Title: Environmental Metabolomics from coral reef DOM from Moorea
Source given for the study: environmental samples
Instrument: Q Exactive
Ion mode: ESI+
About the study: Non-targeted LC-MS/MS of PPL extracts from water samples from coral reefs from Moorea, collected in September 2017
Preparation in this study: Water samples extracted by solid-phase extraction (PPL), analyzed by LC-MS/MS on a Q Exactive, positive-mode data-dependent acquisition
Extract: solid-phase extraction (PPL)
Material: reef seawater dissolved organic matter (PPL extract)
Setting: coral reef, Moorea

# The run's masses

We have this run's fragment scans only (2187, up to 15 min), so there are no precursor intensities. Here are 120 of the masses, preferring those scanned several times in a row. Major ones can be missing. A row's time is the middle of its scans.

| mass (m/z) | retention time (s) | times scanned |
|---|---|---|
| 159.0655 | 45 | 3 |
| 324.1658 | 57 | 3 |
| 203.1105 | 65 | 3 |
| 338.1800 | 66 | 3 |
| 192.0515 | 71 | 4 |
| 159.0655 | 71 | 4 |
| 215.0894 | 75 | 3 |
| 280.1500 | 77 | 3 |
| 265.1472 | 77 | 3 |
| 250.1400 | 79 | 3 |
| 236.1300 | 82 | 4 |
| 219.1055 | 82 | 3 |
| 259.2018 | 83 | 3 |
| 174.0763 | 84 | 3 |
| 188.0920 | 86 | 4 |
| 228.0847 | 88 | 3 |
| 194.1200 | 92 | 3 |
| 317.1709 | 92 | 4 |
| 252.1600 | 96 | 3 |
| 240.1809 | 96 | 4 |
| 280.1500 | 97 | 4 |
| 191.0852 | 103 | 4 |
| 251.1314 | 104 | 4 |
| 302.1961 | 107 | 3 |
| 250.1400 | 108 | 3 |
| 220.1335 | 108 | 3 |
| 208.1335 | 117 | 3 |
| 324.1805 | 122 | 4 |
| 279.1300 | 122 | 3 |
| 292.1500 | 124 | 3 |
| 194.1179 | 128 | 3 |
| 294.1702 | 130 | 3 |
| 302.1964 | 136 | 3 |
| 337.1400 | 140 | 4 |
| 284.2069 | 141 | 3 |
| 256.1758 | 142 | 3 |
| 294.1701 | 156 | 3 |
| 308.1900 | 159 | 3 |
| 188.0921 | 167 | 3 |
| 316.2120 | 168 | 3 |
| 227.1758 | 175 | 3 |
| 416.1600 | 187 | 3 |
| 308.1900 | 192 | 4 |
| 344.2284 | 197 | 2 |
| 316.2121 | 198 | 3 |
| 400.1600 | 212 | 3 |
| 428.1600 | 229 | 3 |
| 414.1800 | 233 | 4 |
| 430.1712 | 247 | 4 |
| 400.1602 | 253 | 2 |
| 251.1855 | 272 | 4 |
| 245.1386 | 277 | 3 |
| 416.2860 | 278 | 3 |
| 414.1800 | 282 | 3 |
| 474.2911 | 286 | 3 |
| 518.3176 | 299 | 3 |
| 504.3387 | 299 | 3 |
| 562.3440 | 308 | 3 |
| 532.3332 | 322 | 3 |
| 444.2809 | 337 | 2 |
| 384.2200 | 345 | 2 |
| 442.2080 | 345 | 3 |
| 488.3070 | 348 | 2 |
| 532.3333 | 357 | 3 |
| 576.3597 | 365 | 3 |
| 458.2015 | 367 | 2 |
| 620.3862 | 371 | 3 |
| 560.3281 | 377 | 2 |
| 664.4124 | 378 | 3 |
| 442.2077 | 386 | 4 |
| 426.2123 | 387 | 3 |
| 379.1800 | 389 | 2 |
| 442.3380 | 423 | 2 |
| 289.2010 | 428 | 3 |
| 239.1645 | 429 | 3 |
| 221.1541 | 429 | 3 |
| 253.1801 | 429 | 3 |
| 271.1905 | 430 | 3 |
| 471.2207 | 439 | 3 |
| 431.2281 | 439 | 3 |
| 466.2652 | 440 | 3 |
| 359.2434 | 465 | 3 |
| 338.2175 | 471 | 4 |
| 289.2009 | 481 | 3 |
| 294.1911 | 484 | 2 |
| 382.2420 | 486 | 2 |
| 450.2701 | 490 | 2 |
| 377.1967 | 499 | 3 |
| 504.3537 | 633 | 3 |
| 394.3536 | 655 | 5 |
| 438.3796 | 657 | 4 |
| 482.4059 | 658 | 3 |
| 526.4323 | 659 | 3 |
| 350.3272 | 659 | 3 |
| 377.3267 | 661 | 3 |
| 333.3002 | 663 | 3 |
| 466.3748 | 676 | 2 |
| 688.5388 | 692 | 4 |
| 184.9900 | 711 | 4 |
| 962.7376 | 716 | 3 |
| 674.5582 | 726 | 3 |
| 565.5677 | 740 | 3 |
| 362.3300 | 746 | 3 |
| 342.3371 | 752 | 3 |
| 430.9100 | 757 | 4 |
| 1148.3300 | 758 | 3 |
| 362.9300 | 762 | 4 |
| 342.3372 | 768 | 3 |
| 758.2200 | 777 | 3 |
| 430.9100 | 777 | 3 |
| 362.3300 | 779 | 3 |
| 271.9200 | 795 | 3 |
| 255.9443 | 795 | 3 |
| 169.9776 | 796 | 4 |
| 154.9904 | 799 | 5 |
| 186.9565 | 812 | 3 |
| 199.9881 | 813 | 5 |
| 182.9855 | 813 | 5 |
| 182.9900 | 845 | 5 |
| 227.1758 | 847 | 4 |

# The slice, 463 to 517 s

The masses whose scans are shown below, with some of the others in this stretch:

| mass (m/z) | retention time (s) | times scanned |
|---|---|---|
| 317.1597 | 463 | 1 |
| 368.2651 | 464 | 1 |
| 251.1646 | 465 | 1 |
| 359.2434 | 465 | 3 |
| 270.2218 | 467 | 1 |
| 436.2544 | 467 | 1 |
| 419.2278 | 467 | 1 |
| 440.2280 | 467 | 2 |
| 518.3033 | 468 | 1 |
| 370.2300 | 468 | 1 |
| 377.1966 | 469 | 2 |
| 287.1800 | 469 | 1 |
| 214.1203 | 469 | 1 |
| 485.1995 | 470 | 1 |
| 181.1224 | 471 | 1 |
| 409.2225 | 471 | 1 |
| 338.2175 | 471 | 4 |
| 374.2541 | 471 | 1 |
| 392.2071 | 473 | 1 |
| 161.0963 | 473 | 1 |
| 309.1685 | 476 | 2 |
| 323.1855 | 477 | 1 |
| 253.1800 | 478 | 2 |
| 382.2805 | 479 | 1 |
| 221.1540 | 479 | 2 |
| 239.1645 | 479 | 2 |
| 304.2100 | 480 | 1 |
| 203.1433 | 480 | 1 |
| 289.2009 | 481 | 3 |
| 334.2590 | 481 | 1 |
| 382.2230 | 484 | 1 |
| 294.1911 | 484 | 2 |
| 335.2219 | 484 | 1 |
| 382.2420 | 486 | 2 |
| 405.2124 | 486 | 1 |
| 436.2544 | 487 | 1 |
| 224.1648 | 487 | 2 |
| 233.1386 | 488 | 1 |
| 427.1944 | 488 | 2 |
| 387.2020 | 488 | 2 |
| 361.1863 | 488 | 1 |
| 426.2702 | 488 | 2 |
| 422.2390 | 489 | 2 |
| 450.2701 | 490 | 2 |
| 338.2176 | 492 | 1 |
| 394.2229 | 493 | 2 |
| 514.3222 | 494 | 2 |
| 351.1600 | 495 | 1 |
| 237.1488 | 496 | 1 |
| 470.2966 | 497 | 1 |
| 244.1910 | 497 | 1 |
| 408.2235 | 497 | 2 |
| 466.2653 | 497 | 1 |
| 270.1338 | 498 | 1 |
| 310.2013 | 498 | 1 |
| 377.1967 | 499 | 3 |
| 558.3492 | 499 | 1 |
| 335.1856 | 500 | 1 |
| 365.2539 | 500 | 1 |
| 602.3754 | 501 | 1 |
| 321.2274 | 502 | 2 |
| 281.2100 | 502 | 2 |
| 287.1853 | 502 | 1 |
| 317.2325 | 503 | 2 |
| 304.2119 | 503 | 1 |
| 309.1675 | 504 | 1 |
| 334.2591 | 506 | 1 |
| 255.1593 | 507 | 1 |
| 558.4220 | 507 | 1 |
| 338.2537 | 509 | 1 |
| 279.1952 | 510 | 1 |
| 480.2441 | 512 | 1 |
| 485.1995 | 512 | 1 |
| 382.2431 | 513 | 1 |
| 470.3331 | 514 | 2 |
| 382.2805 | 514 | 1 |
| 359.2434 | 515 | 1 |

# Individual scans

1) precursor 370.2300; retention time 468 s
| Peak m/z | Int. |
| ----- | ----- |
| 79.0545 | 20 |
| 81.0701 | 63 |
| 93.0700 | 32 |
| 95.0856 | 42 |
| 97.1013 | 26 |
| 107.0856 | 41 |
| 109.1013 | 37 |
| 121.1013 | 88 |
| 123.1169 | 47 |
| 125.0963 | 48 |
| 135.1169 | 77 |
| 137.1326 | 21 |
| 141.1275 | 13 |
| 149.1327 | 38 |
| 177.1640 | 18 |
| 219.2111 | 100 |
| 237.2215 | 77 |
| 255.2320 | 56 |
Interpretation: Low-mass fragments fit 149.1327 C11H17+, 141.1275 C9H17O+, 137.1326 C10H17+, 135.1169 C10H15+, 125.0963 C8H13O+, 123.1169 C9H15+, 121.1013 C9H13+, 109.1013 C8H13+, 107.0856 C8H11+, 97.1013 C7H13+, 95.0856 C7H11+, 93.0700 C7H9+, 81.0701 C6H9+, 79.0545 C6H7+.

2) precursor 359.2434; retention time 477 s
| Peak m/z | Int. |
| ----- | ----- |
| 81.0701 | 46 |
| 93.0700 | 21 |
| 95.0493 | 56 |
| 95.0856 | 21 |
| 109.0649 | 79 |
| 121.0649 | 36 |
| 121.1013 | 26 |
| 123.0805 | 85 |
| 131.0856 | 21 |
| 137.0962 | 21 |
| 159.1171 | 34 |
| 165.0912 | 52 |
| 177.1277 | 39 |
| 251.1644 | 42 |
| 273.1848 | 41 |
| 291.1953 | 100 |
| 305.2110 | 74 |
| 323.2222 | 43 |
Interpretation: C19H35O6+; most likely C19H34O6 as [M+H]+. No structure assigned. (p = 0.96). Class: Fatty Acyls.
Peaks:
  81.0701: C6H9+
  93.0700: C7H9+
  95.0493: C6H7O+
  95.0856: C7H11+
  109.0649: C7H9O+
  121.0649: C8H9O+
  121.1013: C9H13+
  123.0805: C8H11O+
  131.0856: C10H11+
  137.0962: C9H13O+
  159.1171: C12H15+
  165.0912: C10H13O2+
  177.1277: C12H17O+
  273.1848: C18H25O2+
  291.1953: C18H27O3+
  305.2110: C19H29O3+
  323.2222: C19H31O4+

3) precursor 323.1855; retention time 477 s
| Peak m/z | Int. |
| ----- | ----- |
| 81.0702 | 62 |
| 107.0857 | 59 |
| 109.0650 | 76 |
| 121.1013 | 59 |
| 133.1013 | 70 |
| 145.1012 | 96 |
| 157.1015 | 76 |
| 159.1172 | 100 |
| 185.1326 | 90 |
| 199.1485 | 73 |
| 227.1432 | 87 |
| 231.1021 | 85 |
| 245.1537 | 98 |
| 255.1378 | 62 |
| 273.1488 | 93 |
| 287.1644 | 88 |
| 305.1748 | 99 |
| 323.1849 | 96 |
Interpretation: C18H27O5+; most likely C18H26O5 as [M+H]+. No structure assigned. (p = 0.88).
Peaks:
  81.0702: C6H9+
  107.0857: C8H11+
  109.0650: C7H9O+
  121.1013: C9H13+
  133.1013: C10H13+
  145.1012: C11H13+
  157.1015: C12H13+
  159.1172: C12H15+
  185.1326: C14H17+
  199.1485: C15H19+
  227.1432: C16H19O+
  245.1537: C16H21O2+
  255.1378: C17H19O2+
  273.1488: C17H21O3+
  287.1644: C18H23O3+
  305.1748: C18H25O4+
  323.1849: C18H27O5+ (precursor)

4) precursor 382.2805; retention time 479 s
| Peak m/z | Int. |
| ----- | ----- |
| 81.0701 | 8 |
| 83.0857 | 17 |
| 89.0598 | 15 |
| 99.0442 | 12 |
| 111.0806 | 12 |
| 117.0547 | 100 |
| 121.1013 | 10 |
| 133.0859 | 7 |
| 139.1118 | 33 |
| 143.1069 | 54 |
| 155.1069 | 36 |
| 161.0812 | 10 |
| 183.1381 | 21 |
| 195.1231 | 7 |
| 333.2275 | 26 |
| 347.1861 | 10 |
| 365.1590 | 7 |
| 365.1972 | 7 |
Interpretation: C18H40NO7+; most likely C18H36O7 as [M+NH4]+. No structure assigned. (p = 0.93).
Peaks:
  81.0701: C6H9+
  83.0857: C6H11+
  89.0598: C4H9O2+
  99.0442: C5H7O2+
  111.0806: C7H11O+
  117.0547: C5H9O3+
  121.1013: C9H13+
  133.0859: C6H13O3+
  139.1118: C9H15O+
  143.1069: C8H15O2+
  155.1069: C9H15O2+
  161.0812: C7H13O4+
  183.1381: C11H19O2+
  195.1231: C8H19O5+
  333.2275: C17H33O6+

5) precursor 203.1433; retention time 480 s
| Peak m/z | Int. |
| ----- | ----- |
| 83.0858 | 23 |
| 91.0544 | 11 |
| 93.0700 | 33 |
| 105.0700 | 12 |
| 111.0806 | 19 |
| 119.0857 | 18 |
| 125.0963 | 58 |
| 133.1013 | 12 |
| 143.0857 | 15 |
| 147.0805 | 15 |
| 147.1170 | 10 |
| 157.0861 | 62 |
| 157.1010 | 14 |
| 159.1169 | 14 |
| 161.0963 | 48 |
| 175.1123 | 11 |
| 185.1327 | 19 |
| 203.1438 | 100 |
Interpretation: The ion is C14H19O+. (p = 1.00).
Peaks:
  83.0858: C6H11+
  91.0544: C7H7+
  93.0700: C7H9+
  105.0700: C8H9+
  111.0806: C7H11O+
  119.0857: C9H11+
  125.0963: C8H13O+
  133.1013: C10H13+
  143.0857: C11H11+
  147.0805: C10H11O+
  147.1170: C11H15+
  157.1010: C12H13+
  159.1169: C12H15+
  161.0963: C11H13O+
  175.1123: C12H15O+
  185.1327: C14H17+
  203.1438: C14H19O+ (precursor)

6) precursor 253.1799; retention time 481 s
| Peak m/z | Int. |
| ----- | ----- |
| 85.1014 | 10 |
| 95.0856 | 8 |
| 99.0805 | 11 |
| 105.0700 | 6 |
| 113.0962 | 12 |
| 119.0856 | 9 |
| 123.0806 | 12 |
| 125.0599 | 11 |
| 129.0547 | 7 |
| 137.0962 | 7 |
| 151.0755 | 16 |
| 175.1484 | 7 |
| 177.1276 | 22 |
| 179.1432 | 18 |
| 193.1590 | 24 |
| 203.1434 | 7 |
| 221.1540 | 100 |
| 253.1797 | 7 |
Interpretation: The ion is C15H25O3+. (p = 1.00). Class: Fatty Acyls.
Peaks:
  85.1014: C6H13+
  95.0856: C7H11+
  99.0805: C6H11O+
  105.0700: C8H9+
  113.0962: C7H13O+
  119.0856: C9H11+
  123.0806: C8H11O+
  125.0599: C7H9O2+
  129.0547: C6H9O3+
  137.0962: C9H13O+
  151.0755: C9H11O2+
  175.1484: C13H19+
  177.1276: C12H17O+
  179.1432: C12H19O+
  193.1590: C13H21O+
  203.1434: C14H19O+
  221.1540: C14H21O2+
  253.1797: C15H25O3+ (precursor)

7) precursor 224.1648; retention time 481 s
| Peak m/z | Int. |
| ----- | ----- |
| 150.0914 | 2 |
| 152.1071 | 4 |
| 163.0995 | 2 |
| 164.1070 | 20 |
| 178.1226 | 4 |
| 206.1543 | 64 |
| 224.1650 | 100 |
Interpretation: C13H22NO2+; most likely C13H21NO2 as [M+H]+. No structure assigned. (p = 0.86).
Peaks:
  152.1071: C9H14NO+
  164.1070: C10H14NO+
  178.1226: C11H16NO+
  206.1543: C13H20NO+
  224.1650: C13H22NO2+ (precursor)

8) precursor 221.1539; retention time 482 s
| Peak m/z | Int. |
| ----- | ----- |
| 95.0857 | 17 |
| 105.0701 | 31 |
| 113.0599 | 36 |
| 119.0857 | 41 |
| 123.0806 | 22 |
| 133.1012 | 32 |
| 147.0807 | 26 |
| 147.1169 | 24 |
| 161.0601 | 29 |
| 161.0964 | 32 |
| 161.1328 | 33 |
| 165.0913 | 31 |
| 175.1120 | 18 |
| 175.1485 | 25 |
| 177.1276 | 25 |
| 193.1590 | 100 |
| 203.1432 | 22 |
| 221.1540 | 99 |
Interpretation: The ion is C14H21O2+. (p = 1.00).
Peaks:
  95.0857: C7H11+
  105.0701: C8H9+
  113.0599: C6H9O2+
  119.0857: C9H11+
  123.0806: C8H11O+
  133.1012: C10H13+
  147.0807: C10H11O+
  147.1169: C11H15+
  161.0964: C11H13O+
  161.1328: C12H17+
  165.0913: C10H13O2+
  175.1120: C12H15O+
  175.1485: C13H19+
  177.1276: C12H17O+
  193.1590: C13H21O+
  203.1432: C14H19O+
  221.1540: C14H21O2+ (precursor)

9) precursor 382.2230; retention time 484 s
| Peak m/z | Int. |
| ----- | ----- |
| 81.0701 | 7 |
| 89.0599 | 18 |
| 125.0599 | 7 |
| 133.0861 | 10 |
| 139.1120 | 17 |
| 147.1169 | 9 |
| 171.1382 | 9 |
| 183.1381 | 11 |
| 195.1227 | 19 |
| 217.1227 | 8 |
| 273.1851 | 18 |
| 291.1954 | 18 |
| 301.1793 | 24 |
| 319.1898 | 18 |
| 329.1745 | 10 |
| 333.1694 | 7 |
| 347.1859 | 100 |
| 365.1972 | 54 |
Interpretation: C20H32NO6+; most likely C20H28O6 as [M+NH4]+. No structure assigned. (p = 0.96).
Peaks:
  81.0701: C6H9+
  89.0599: C4H9O2+
  125.0599: C7H9O2+
  133.0861: C6H13O3+
  139.1120: C9H15O+
  147.1169: C11H15+
  171.1382: C10H19O2+
  183.1381: C11H19O2+
  195.1227: C8H19O5+
  217.1227: C14H17O2+
  273.1851: C18H25O2+
  291.1954: C18H27O3+
  301.1793: C19H25O3+
  319.1898: C19H27O4+
  329.1745: C20H25O4+
  333.1694: C19H25O5+
  347.1859: C20H27O5+
  365.1972: C20H29O6+

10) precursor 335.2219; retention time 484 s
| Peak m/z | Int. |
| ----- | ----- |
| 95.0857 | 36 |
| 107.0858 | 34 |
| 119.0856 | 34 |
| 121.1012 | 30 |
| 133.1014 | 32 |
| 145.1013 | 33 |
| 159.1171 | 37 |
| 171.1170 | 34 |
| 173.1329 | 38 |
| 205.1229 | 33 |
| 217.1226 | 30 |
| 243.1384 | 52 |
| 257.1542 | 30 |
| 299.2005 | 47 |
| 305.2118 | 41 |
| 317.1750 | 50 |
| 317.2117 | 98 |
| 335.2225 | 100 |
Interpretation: The ion is C20H31O4+. (p = 1.00).
Peaks:
  95.0857: C7H11+
  107.0858: C8H11+
  119.0856: C9H11+
  121.1012: C9H13+
  133.1014: C10H13+
  145.1013: C11H13+
  159.1171: C12H15+
  171.1170: C13H15+
  173.1329: C13H17+
  205.1229: C13H17O2+
  217.1226: C14H17O2+
  257.1542: C17H21O2+
  299.2005: C20H27O2+
  305.2118: C19H29O3+
  317.2117: C20H29O3+
  335.2225: C20H31O4+ (precursor)

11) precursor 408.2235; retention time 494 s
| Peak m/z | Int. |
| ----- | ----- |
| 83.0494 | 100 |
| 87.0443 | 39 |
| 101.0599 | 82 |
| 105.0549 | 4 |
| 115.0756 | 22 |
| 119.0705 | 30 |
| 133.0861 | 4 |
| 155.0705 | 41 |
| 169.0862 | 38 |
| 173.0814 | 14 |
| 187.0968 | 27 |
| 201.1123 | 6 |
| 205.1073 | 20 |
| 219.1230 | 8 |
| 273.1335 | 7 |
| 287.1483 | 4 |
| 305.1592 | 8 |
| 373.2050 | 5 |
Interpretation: C18H34NO9+; most likely C18H30O9 as [M+NH4]+. No structure assigned. (p = 1.00). Class: Carboxylic acids and derivatives.
Peaks:
  83.0494: C5H7O+
  87.0443: C4H7O2+
  101.0599: C5H9O2+
  105.0549: C4H9O3+
  115.0756: C6H11O2+
  119.0705: C5H11O3+
  133.0861: C6H13O3+
  155.0705: C8H11O3+
  169.0862: C9H13O3+
  173.0814: C8H13O4+
  187.0968: C9H15O4+
  201.1123: C10H17O4+
  205.1073: C9H17O5+
  219.1230: C10H19O5+
  273.1335: C13H21O6+
  305.1592: C14H25O7+

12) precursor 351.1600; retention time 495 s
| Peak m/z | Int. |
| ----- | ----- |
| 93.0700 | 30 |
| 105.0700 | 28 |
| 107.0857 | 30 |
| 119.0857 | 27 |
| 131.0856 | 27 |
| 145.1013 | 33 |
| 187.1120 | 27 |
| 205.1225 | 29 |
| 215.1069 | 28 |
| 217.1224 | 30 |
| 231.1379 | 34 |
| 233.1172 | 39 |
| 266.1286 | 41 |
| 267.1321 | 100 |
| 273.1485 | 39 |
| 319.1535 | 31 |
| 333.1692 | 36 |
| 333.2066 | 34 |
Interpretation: Low-mass fragments fit 145.1013 C11H13+, 131.0856 C10H11+, 119.0857 C9H11+, 107.0857 C8H11+, 105.0700 C8H9+, 93.0700 C7H9+.

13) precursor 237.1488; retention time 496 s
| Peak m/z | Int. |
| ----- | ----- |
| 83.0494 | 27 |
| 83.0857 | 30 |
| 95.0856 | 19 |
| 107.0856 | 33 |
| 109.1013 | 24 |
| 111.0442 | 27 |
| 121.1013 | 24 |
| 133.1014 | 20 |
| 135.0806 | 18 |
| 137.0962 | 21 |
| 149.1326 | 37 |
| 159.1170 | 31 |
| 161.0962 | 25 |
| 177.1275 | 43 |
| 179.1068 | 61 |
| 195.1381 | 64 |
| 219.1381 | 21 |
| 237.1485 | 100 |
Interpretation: C14H21O3+; most likely C14H20O3 as [M+H]+. No structure assigned. (p = 0.78).
Peaks:
  83.0494: C5H7O+
  83.0857: C6H11+
  95.0856: C7H11+
  107.0856: C8H11+
  109.1013: C8H13+
  111.0442: C6H7O2+
  121.1013: C9H13+
  133.1014: C10H13+
  135.0806: C9H11O+
  137.0962: C9H13O+
  149.1326: C11H17+
  159.1170: C12H15+
  161.0962: C11H13O+
  177.1275: C12H17O+
  179.1068: C11H15O2+
  195.1381: C12H19O2+
  219.1381: C14H19O2+
  237.1485: C14H21O3+ (precursor)

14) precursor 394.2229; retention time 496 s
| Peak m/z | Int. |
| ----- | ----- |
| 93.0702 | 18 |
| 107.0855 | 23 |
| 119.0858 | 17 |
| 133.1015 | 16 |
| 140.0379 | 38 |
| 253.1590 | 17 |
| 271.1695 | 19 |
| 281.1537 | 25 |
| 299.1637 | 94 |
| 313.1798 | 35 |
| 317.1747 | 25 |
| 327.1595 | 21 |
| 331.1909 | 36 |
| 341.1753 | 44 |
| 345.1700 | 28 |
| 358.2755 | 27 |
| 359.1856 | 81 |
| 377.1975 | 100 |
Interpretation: C21H32NO6+; most likely C21H28O6 as [M+NH4]+. No structure assigned. (p = 0.98). Class: Prenol lipids.
Peaks:
  93.0702: C7H9+
  107.0855: C8H11+
  119.0858: C9H11+
  133.1015: C10H13+
  253.1590: C18H21O+
  271.1695: C18H23O2+
  281.1537: C19H21O2+
  299.1637: C19H23O3+
  313.1798: C20H25O3+
  317.1747: C19H25O4+
  327.1595: C20H23O4+
  331.1909: C20H27O4+
  341.1753: C21H25O4+
  345.1700: C20H25O5+
  359.1856: C21H27O5+
  377.1975: C21H29O6+
Structure candidates for C21H28O6 [M+NH4]+, most likely first:
  picrasin B, COC1=C(C)C2CC(=O)OC3CC4C(C)CC(O)C(=O)C4(C)C(C1=O)C32C: 0.12
  12alpha-Hydroxy-13,18-dehydroparain, C=C1C(O)C(O)C2C3(C)C(=O)C(OC)=CC(C)C3CC3OC(=O)CC1C32C: 0.06
  none of these: 0.82

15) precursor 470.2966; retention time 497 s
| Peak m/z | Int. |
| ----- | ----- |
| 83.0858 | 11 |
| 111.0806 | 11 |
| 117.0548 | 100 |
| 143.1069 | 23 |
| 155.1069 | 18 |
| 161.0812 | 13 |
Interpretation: C21H44NO10+; most likely C21H40O10 as [M+NH4]+. No structure assigned. (p = 0.98).
Peaks:
  83.0858: C6H11+
  111.0806: C7H11O+
  117.0548: C5H9O3+
  143.1069: C8H15O2+
  155.1069: C9H15O2+
  161.0812: C7H13O4+
Structure candidates for C21H40O10 [M+NH4]+, most likely first:
  COC(=O)CCCCCCOCCOCCOCCOCCOCCOCC(=O)OC (in silico): 0.10
  none of these: 0.90

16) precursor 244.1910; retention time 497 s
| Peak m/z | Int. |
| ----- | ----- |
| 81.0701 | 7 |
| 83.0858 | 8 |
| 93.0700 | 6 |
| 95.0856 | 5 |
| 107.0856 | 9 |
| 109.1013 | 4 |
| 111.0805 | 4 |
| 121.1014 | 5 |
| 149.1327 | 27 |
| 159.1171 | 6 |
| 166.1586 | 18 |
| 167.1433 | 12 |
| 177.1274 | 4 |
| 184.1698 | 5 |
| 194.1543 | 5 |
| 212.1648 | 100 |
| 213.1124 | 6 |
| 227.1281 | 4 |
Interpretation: C13H26NO3+; most likely C13H25NO3 as [M+H]+. No structure assigned. (p = 0.99). Class: Fatty Acyls.
Peaks:
  81.0701: C6H9+
  83.0858: C6H11+
  93.0700: C7H9+
  95.0856: C7H11+
  107.0856: C8H11+
  109.1013: C8H13+
  121.1014: C9H13+
  149.1327: C11H17+
  159.1171: C12H15+
  166.1586: C11H20N+
  167.1433: C11H19O+
  177.1274: C12H17O+
  184.1698: C11H22NO+
  194.1543: C12H20NO+
  212.1648: C12H22NO2+

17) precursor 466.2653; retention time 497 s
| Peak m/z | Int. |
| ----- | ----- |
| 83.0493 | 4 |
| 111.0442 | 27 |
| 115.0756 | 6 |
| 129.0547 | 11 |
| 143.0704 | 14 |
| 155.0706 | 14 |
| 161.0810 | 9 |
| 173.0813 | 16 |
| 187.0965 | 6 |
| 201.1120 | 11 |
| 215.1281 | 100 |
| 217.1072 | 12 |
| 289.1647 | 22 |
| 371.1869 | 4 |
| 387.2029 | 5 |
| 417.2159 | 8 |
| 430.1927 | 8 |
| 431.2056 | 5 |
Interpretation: C21H40NO10+; most likely C21H36O10 as [M+NH4]+. No structure assigned. (p = 0.96). Class: Carboxylic acids and derivatives.
Peaks:
  83.0493: C5H7O+
  111.0442: C6H7O2+
  115.0756: C6H11O2+
  129.0547: C6H9O3+
  143.0704: C7H11O3+
  155.0706: C8H11O3+
  161.0810: C7H13O4+
  173.0813: C8H13O4+
  187.0965: C9H15O4+
  201.1120: C10H17O4+
  215.1281: C11H19O4+
  217.1072: C10H17O5+
  289.1647: C14H25O6+
  387.2029: C19H31O8+

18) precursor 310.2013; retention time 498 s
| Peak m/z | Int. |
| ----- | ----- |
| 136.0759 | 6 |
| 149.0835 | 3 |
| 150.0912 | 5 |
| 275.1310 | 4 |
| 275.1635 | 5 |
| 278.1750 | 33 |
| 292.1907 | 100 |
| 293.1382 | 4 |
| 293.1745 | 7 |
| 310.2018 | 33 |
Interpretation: The ion is C17H28NO4+. (p = 1.00).
Peaks:
  136.0759: C8H10NO+
  150.0912: C9H12NO+
  278.1750: C16H24NO3+
  292.1907: C17H26NO3+
  293.1745: C17H25O4+
  310.2018: C17H28NO4+ (precursor)

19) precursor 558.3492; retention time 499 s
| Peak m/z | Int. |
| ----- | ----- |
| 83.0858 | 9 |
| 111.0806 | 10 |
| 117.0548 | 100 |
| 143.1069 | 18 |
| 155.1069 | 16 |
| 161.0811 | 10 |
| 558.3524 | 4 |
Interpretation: C25H52NO12+; most likely C25H48O12 as [M+NH4]+. No structure assigned. (p = 0.97). Class: Carboxylic acids and derivatives.
Peaks:
  83.0858: C6H11+
  111.0806: C7H11O+
  117.0548: C5H9O3+
  143.1069: C8H15O2+
  155.1069: C9H15O2+
  161.0811: C7H13O4+
  558.3524: C25H52NO12+ (precursor)

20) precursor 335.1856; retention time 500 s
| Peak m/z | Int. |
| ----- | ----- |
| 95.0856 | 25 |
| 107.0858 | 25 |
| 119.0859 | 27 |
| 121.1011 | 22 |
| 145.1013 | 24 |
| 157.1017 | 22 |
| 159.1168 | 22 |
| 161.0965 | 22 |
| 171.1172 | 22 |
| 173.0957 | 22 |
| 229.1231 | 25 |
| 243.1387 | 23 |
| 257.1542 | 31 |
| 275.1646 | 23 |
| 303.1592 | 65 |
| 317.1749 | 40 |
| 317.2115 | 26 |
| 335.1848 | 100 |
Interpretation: The ion is C19H27O5+. (p = 1.00).
Peaks:
  95.0856: C7H11+
  107.0858: C8H11+
  119.0859: C9H11+
  121.1011: C9H13+
  145.1013: C11H13+
  157.1017: C12H13+
  159.1168: C12H15+
  161.0965: C11H13O+
  171.1172: C13H15+
  173.0957: C12H13O+
  229.1231: C15H17O2+
  243.1387: C16H19O2+
  257.1542: C17H21O2+
  275.1646: C17H23O3+
  303.1592: C18H23O4+
  317.1749: C19H25O4+
  335.1848: C19H27O5+ (precursor)

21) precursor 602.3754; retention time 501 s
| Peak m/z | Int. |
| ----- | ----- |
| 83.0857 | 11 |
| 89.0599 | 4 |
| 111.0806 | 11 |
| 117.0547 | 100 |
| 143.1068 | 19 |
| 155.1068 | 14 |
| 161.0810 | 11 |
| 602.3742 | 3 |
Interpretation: C27H56NO13+; most likely C27H52O13 as [M+NH4]+. No structure assigned. (p = 0.98). Class: Carboxylic acids and derivatives.
Peaks:
  83.0857: C6H11+
  111.0806: C7H11O+
  117.0547: C5H9O3+
  143.1068: C8H15O2+
  155.1068: C9H15O2+
  161.0810: C7H13O4+
  602.3742: C27H56NO13+ (precursor)

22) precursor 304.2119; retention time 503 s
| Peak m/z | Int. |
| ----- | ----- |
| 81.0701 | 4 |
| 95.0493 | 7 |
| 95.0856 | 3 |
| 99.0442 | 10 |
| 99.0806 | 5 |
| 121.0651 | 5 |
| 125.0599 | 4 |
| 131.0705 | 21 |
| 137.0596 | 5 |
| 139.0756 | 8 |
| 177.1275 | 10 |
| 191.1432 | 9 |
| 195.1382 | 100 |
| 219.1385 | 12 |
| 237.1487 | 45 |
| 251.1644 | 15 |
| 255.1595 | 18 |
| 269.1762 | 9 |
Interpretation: C15H30NO5+; most likely C15H26O5 as [M+NH4]+. No structure assigned. (p = 0.89).
Peaks:
  95.0493: C6H7O+
  99.0442: C5H7O2+
  99.0806: C6H11O+
  121.0651: C8H9O+
  125.0599: C7H9O2+
  131.0705: C6H11O3+
  137.0596: C8H9O2+
  139.0756: C8H11O2+
  177.1275: C12H17O+
  191.1432: C13H19O+
  195.1382: C12H19O2+
  219.1385: C14H19O2+
  237.1487: C14H21O3+
  251.1644: C15H23O3+
  255.1595: C14H23O4+

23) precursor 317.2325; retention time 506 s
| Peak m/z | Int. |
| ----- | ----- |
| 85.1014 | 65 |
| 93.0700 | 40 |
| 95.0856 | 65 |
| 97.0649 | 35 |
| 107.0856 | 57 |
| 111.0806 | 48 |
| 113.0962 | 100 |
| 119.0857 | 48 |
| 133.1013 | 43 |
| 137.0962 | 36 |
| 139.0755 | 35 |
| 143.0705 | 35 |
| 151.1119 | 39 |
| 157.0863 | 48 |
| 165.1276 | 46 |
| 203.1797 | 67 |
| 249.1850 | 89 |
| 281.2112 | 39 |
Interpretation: C17H33O5+; most likely C17H32O5 as [M+H]+. No structure assigned. (p = 0.97).
Peaks:
  85.1014: C6H13+
  93.0700: C7H9+
  95.0856: C7H11+
  97.0649: C6H9O+
  107.0856: C8H11+
  111.0806: C7H11O+
  113.0962: C7H13O+
  119.0857: C9H11+
  133.1013: C10H13+
  137.0962: C9H13O+
  139.0755: C8H11O2+
  143.0705: C7H11O3+
  151.1119: C10H15O+
  157.0863: C8H13O3+
  165.1276: C11H17O+
  203.1797: C15H23+
  249.1850: C16H25O2+
  281.2112: C17H29O3+

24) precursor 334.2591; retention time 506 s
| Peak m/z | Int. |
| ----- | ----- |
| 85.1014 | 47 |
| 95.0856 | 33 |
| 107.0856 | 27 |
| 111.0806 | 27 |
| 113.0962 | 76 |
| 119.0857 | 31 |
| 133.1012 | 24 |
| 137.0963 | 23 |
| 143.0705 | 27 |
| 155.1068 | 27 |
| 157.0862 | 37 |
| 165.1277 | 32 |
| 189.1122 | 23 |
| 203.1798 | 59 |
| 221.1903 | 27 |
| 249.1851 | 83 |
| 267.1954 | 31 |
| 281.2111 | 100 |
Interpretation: Elutes with scan 23, and the two masses fit one molecule, C17H32O5, as [M+H]+ there and [M+NH4]+ here. That would make the ion C17H36NO5+.
Peaks:
  85.1014: C6H13+
  95.0856: C7H11+
  107.0856: C8H11+
  111.0806: C7H11O+
  113.0962: C7H13O+
  119.0857: C9H11+
  133.1012: C10H13+
  137.0963: C9H13O+
  143.0705: C7H11O3+
  155.1068: C9H15O2+
  157.0862: C8H13O3+
  165.1277: C11H17O+
  189.1122: C9H17O4+
  203.1798: C15H23+
  221.1903: C15H25O+
  249.1851: C16H25O2+
  267.1954: C16H27O3+
  281.2111: C17H29O3+

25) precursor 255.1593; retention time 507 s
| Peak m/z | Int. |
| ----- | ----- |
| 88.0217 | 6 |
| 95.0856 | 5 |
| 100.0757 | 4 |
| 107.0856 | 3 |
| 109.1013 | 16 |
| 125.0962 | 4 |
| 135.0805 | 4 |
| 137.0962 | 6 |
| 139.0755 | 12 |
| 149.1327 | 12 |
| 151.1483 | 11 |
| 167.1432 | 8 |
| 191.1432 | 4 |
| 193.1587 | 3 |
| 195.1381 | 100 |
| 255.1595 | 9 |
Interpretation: The ion is C14H23O4+. (p = 0.99).
Peaks:
  95.0856: C7H11+
  109.1013: C8H13+
  125.0962: C8H13O+
  135.0805: C9H11O+
  137.0962: C9H13O+
  139.0755: C8H11O2+
  149.1327: C11H17+
  151.1483: C11H19+
  167.1432: C11H19O+
  195.1381: C12H19O2+
  255.1595: C14H23O4+ (precursor)

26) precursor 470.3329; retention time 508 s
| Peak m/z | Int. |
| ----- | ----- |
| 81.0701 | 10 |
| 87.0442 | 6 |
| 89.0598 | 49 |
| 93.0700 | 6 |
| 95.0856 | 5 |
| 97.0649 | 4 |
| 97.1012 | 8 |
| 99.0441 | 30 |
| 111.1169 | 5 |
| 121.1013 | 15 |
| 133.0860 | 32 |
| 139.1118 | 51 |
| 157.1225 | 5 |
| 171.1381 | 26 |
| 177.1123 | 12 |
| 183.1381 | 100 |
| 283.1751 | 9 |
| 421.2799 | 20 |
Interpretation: C22H48NO9+; most likely C22H44O9 as [M+NH4]+. No structure assigned. (p = 1.00). Class: Fatty Acyls.
Peaks:
  81.0701: C6H9+
  87.0442: C4H7O2+
  89.0598: C4H9O2+
  93.0700: C7H9+
  95.0856: C7H11+
  97.0649: C6H9O+
  97.1012: C7H13+
  99.0441: C5H7O2+
  111.1169: C8H15+
  121.1013: C9H13+
  133.0860: C6H13O3+
  139.1118: C9H15O+
  157.1225: C9H17O2+
  171.1381: C10H19O2+
  177.1123: C8H17O4+
  183.1381: C11H19O2+
  283.1751: C12H27O7+
  421.2799: C21H41O8+

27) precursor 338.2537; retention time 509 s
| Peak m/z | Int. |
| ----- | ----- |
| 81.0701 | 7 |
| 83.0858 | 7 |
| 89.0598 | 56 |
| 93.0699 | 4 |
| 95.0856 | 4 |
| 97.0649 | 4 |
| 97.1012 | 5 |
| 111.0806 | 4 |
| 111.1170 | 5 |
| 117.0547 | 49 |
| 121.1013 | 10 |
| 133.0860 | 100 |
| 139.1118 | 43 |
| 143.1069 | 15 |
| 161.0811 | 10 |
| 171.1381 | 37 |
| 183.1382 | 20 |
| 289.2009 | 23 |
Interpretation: C16H36NO6+; most likely C16H32O6 as [M+NH4]+. No structure assigned. (p = 0.95). Class: Fatty Acyls.
Peaks:
  81.0701: C6H9+
  83.0858: C6H11+
  89.0598: C4H9O2+
  93.0699: C7H9+
  97.1012: C7H13+
  111.1170: C8H15+
  117.0547: C5H9O3+
  121.1013: C9H13+
  133.0860: C6H13O3+
  139.1118: C9H15O+
  143.1069: C8H15O2+
  161.0811: C7H13O4+
  171.1381: C10H19O2+
  183.1382: C11H19O2+
  289.2009: C15H29O5+

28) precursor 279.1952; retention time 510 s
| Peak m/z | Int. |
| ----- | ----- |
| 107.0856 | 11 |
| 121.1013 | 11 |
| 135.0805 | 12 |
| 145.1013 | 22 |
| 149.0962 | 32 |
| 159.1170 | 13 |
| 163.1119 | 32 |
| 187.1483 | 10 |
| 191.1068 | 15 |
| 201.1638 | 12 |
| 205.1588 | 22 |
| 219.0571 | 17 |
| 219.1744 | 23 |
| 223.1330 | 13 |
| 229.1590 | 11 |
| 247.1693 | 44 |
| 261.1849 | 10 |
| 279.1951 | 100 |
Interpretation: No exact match. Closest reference: Methyl jasmonate, CCC=CCC1C(=O)CCC1CC(=O)OC ([M+H]+ 225.1485), shifted by +54.0470 (+C4H6). So [M+H]+ of C17H26O3. Treat the relationship as a lead only.
Peaks:
  107.0856: C8H11+
  121.1013: C9H13+
  145.1013: C11H13+
  149.0962: C10H13O+
  159.1170: C12H15+
  163.1119: C11H15O+
  187.1483: C14H19+
  191.1068: C12H15O2+
  201.1638: C15H21+
  205.1588: C14H21O+
  219.1744: C15H23O+
  223.1330: C13H19O3+
  229.1590: C16H21O+
  247.1693: C16H23O2+
  261.1849: C17H25O2+
  279.1951: C17H27O3+ (precursor)

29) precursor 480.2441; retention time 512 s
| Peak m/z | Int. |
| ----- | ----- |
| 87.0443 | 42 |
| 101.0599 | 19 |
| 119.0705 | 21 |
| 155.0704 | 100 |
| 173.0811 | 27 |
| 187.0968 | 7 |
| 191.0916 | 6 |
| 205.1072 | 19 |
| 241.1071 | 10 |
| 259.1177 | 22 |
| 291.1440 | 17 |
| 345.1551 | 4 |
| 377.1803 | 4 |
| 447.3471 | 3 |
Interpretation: C21H38NO11+; most likely C21H34O11 as [M+NH4]+. No structure assigned. (p = 0.99). Class: Carboxylic acids and derivatives.
Peaks:
  87.0443: C4H7O2+
  101.0599: C5H9O2+
  119.0705: C5H11O3+
  155.0704: C8H11O3+
  173.0811: C8H13O4+
  187.0968: C9H15O4+
  191.0916: C8H15O5+
  205.1072: C9H17O5+
  241.1071: C12H17O5+
  259.1177: C12H19O6+
  291.1440: C13H23O7+
  377.1803: C17H29O9+
Structure candidates for C21H34O11 [M+NH4]+, most likely first:
  COC(=O)CC(C)OC(=O)CC(C)OC(=O)CC(C)OC(=O)CC(C)OC(=O)CC(C)O (in silico): 0.18
  none of these: 0.82

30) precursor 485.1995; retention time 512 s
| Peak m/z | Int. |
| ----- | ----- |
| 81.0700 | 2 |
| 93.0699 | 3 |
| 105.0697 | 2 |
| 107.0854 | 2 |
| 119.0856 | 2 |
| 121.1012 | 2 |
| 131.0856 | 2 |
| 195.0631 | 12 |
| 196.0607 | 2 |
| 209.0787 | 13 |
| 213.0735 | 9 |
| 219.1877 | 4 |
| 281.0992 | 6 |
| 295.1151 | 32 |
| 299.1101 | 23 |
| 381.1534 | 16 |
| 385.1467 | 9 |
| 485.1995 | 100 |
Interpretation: Appears at about the same time as scan 29, and the two masses fit one molecule, C21H34O11, as [M+NH4]+ there and [M+Na]+ here. So this ion is probably C21H34NaO11+.
Peaks:
  81.0700: C6H9+
  93.0699: C7H9+
  105.0697: C8H9+
  107.0854: C8H11+
  119.0856: C9H11+
  121.1012: C9H13+
  131.0856: C10H11+
  195.0631: C8H12NaO4+
  209.0787: C9H14NaO4+
  213.0735: C8H14NaO5+
  281.0992: C12H18NaO6+
  295.1151: C13H20NaO6+
  299.1101: C12H20NaO7+
  381.1534: C17H26NaO8+
  385.1467: C16H26NaO9+
  485.1995: C21H34NaO11+ (precursor)
Structure candidates for C21H34O11 [M+Na]+, most likely first:
  COC(=O)CC(C)OC(=O)CC(C)OC(=O)CC(C)OC(=O)CC(C)OC(=O)CC(C)O (in silico): 0.23
  none of these: 0.77

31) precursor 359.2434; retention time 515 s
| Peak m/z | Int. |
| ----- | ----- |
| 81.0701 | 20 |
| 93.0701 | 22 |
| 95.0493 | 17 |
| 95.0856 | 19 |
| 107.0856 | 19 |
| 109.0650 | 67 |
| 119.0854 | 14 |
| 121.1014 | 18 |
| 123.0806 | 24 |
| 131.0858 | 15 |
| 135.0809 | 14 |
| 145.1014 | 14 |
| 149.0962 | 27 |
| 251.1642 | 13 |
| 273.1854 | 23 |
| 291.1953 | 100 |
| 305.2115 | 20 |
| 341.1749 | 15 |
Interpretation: C19H35O6+; most likely C19H34O6 as [M+H]+. No structure assigned. (p = 0.94). Class: Fatty Acyls.
Peaks:
  81.0701: C6H9+
  93.0701: C7H9+
  95.0493: C6H7O+
  95.0856: C7H11+
  107.0856: C8H11+
  109.0650: C7H9O+
  119.0854: C9H11+
  121.1014: C9H13+
  123.0806: C8H11O+
  131.0858: C10H11+
  135.0809: C9H11O+
  145.1014: C11H13+
  149.0962: C10H13O+
  273.1854: C18H25O2+
  291.1953: C18H27O3+
  305.2115: C19H29O3+

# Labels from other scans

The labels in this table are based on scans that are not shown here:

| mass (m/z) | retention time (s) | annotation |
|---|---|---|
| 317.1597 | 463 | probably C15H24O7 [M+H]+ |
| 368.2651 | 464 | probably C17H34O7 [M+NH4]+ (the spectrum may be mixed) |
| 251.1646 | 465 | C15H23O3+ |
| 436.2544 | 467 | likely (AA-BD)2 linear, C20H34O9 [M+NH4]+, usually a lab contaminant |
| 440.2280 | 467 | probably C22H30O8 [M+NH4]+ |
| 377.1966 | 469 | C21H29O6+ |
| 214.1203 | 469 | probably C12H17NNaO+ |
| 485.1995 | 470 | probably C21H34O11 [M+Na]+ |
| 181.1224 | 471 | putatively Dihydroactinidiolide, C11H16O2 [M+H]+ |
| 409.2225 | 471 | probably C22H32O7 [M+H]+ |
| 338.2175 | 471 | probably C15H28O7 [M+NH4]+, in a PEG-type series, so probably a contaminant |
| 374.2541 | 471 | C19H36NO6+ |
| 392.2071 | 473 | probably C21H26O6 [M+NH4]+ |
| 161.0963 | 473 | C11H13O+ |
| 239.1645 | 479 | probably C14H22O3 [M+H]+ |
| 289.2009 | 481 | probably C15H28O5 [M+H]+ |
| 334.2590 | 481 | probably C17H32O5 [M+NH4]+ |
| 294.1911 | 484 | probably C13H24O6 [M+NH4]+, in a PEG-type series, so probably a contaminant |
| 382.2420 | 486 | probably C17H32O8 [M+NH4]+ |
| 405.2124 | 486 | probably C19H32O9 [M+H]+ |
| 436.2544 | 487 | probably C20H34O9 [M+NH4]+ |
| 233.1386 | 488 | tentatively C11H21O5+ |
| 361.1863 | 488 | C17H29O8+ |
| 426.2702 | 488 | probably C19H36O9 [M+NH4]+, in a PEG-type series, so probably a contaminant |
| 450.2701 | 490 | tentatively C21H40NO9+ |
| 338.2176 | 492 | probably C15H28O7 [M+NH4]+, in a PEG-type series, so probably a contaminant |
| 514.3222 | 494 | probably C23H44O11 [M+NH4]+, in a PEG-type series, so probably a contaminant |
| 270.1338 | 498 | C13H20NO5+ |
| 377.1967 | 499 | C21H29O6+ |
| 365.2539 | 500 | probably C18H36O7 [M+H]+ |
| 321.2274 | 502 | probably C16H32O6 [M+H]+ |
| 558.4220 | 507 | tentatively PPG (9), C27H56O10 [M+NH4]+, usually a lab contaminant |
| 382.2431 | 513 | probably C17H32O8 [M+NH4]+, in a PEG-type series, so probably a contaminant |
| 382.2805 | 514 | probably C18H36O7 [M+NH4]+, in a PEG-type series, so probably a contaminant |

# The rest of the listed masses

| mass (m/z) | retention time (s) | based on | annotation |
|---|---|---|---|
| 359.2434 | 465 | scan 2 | probably C19H34O6 [M+H]+ |
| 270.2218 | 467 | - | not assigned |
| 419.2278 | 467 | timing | probably [M+H]+ of the molecule that gives 436.2544 (likely (AA-BD)2 linear), usually a lab contaminant |
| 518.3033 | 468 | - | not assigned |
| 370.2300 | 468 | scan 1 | not assigned |
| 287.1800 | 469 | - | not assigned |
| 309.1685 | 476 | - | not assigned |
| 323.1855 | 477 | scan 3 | probably C18H26O5 [M+H]+ |
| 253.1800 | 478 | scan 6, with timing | probably [M+H-2H2O]+ of the molecule that gives 289.2009 (C15H28O5) |
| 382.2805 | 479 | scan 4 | probably C18H36O7 [M+NH4]+, in a PEG-type series, so probably a contaminant |
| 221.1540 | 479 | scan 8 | C14H21O2+ |
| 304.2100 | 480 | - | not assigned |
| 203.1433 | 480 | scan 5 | C14H19O+ |
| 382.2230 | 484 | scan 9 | probably C20H28O6 [M+NH4]+ |
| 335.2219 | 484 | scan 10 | C20H31O4+ |
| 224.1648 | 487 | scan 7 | probably C13H21NO2 [M+H]+ |
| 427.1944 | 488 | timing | probably [M+Na]+ of the molecule that gives 405.2124 (C19H32O9) |
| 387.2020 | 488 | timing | probably [M+H-H2O]+ of the molecule that gives 405.2124 (C19H32O9) |
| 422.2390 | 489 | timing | probably [M+NH4]+ of the molecule that gives 405.2124 (C19H32O9) |
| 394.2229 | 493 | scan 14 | probably C21H28O6 [M+NH4]+ |
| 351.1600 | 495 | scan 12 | not assigned |
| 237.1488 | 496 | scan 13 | probably C14H20O3 [M+H]+ |
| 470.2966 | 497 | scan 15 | probably C21H40O10 [M+NH4]+, in a PEG-type series, so probably a contaminant |
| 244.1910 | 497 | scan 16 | probably C13H25NO3 [M+H]+ |
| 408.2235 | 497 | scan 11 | probably C18H30O9 [M+NH4]+ |
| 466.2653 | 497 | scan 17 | probably C21H36O10 [M+NH4]+ |
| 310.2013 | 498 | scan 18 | C17H28NO4+ |
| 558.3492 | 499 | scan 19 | probably C25H48O12 [M+NH4]+, in a PEG-type series, so probably a contaminant |
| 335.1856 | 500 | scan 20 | C19H27O5+ |
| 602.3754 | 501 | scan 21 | probably C27H52O13 [M+NH4]+, in a PEG-type series, so probably a contaminant |
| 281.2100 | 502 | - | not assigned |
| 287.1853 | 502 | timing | probably [M+H]+ of the molecule that gives 304.2119 (C15H26O5) |
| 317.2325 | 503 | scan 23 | probably C17H32O5 [M+H]+ |
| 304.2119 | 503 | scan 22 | probably C15H26O5 [M+NH4]+ |
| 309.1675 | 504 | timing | probably [M+Na]+ of the molecule that gives 304.2119 (C15H26O5) |
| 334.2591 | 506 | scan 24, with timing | probably [M+NH4]+ of the molecule that gives 317.2325 (C17H32O5) |
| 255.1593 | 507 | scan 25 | C14H23O4+ |
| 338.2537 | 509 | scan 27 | probably C16H32O6 [M+NH4]+, in a PEG-type series, so probably a contaminant |
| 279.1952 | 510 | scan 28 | probably C17H26O3 [M+H]+ |
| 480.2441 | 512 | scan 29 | probably C21H34O11 [M+NH4]+ |
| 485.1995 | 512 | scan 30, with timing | probably [M+Na]+ of the molecule that gives 480.2441 (C21H34O11) |
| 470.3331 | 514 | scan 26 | probably C22H44O9 [M+NH4]+, in a PEG-type series, so probably a contaminant |
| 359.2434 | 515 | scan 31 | probably C19H34O6 [M+H]+ |

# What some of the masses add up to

- At 467 s, 2 masses probably come from one molecule, likely (AA-BD)2 linear (C20H34O9), usually a lab contaminant: 436.2544 [M+NH4]+ and 419.2278 [M+H]+.
- At 481 s, 2 masses probably come from one molecule, C15H28O5: 289.2009 [M+H]+ and 253.1800 [M+H-2H2O]+.
- At 486 s, 4 masses probably come from one molecule, C19H32O9: 405.2124 [M+H]+, 427.1944 [M+Na]+, 422.2390 [M+NH4]+ and 387.2020 [M+H-H2O]+.
- At 503 s, 2 masses probably come from one molecule, C17H32O5: 317.2325 [M+H]+ and 334.2591 [M+NH4]+.
- At 503 s, 3 masses probably come from one molecule, C15H26O5: 304.2119 [M+NH4]+, 287.1853 [M+H]+ and 309.1675 [M+Na]+.
- At 512 s, 2 masses probably come from one molecule, C21H34O11: 480.2441 [M+NH4]+ and 485.1995 [M+Na]+.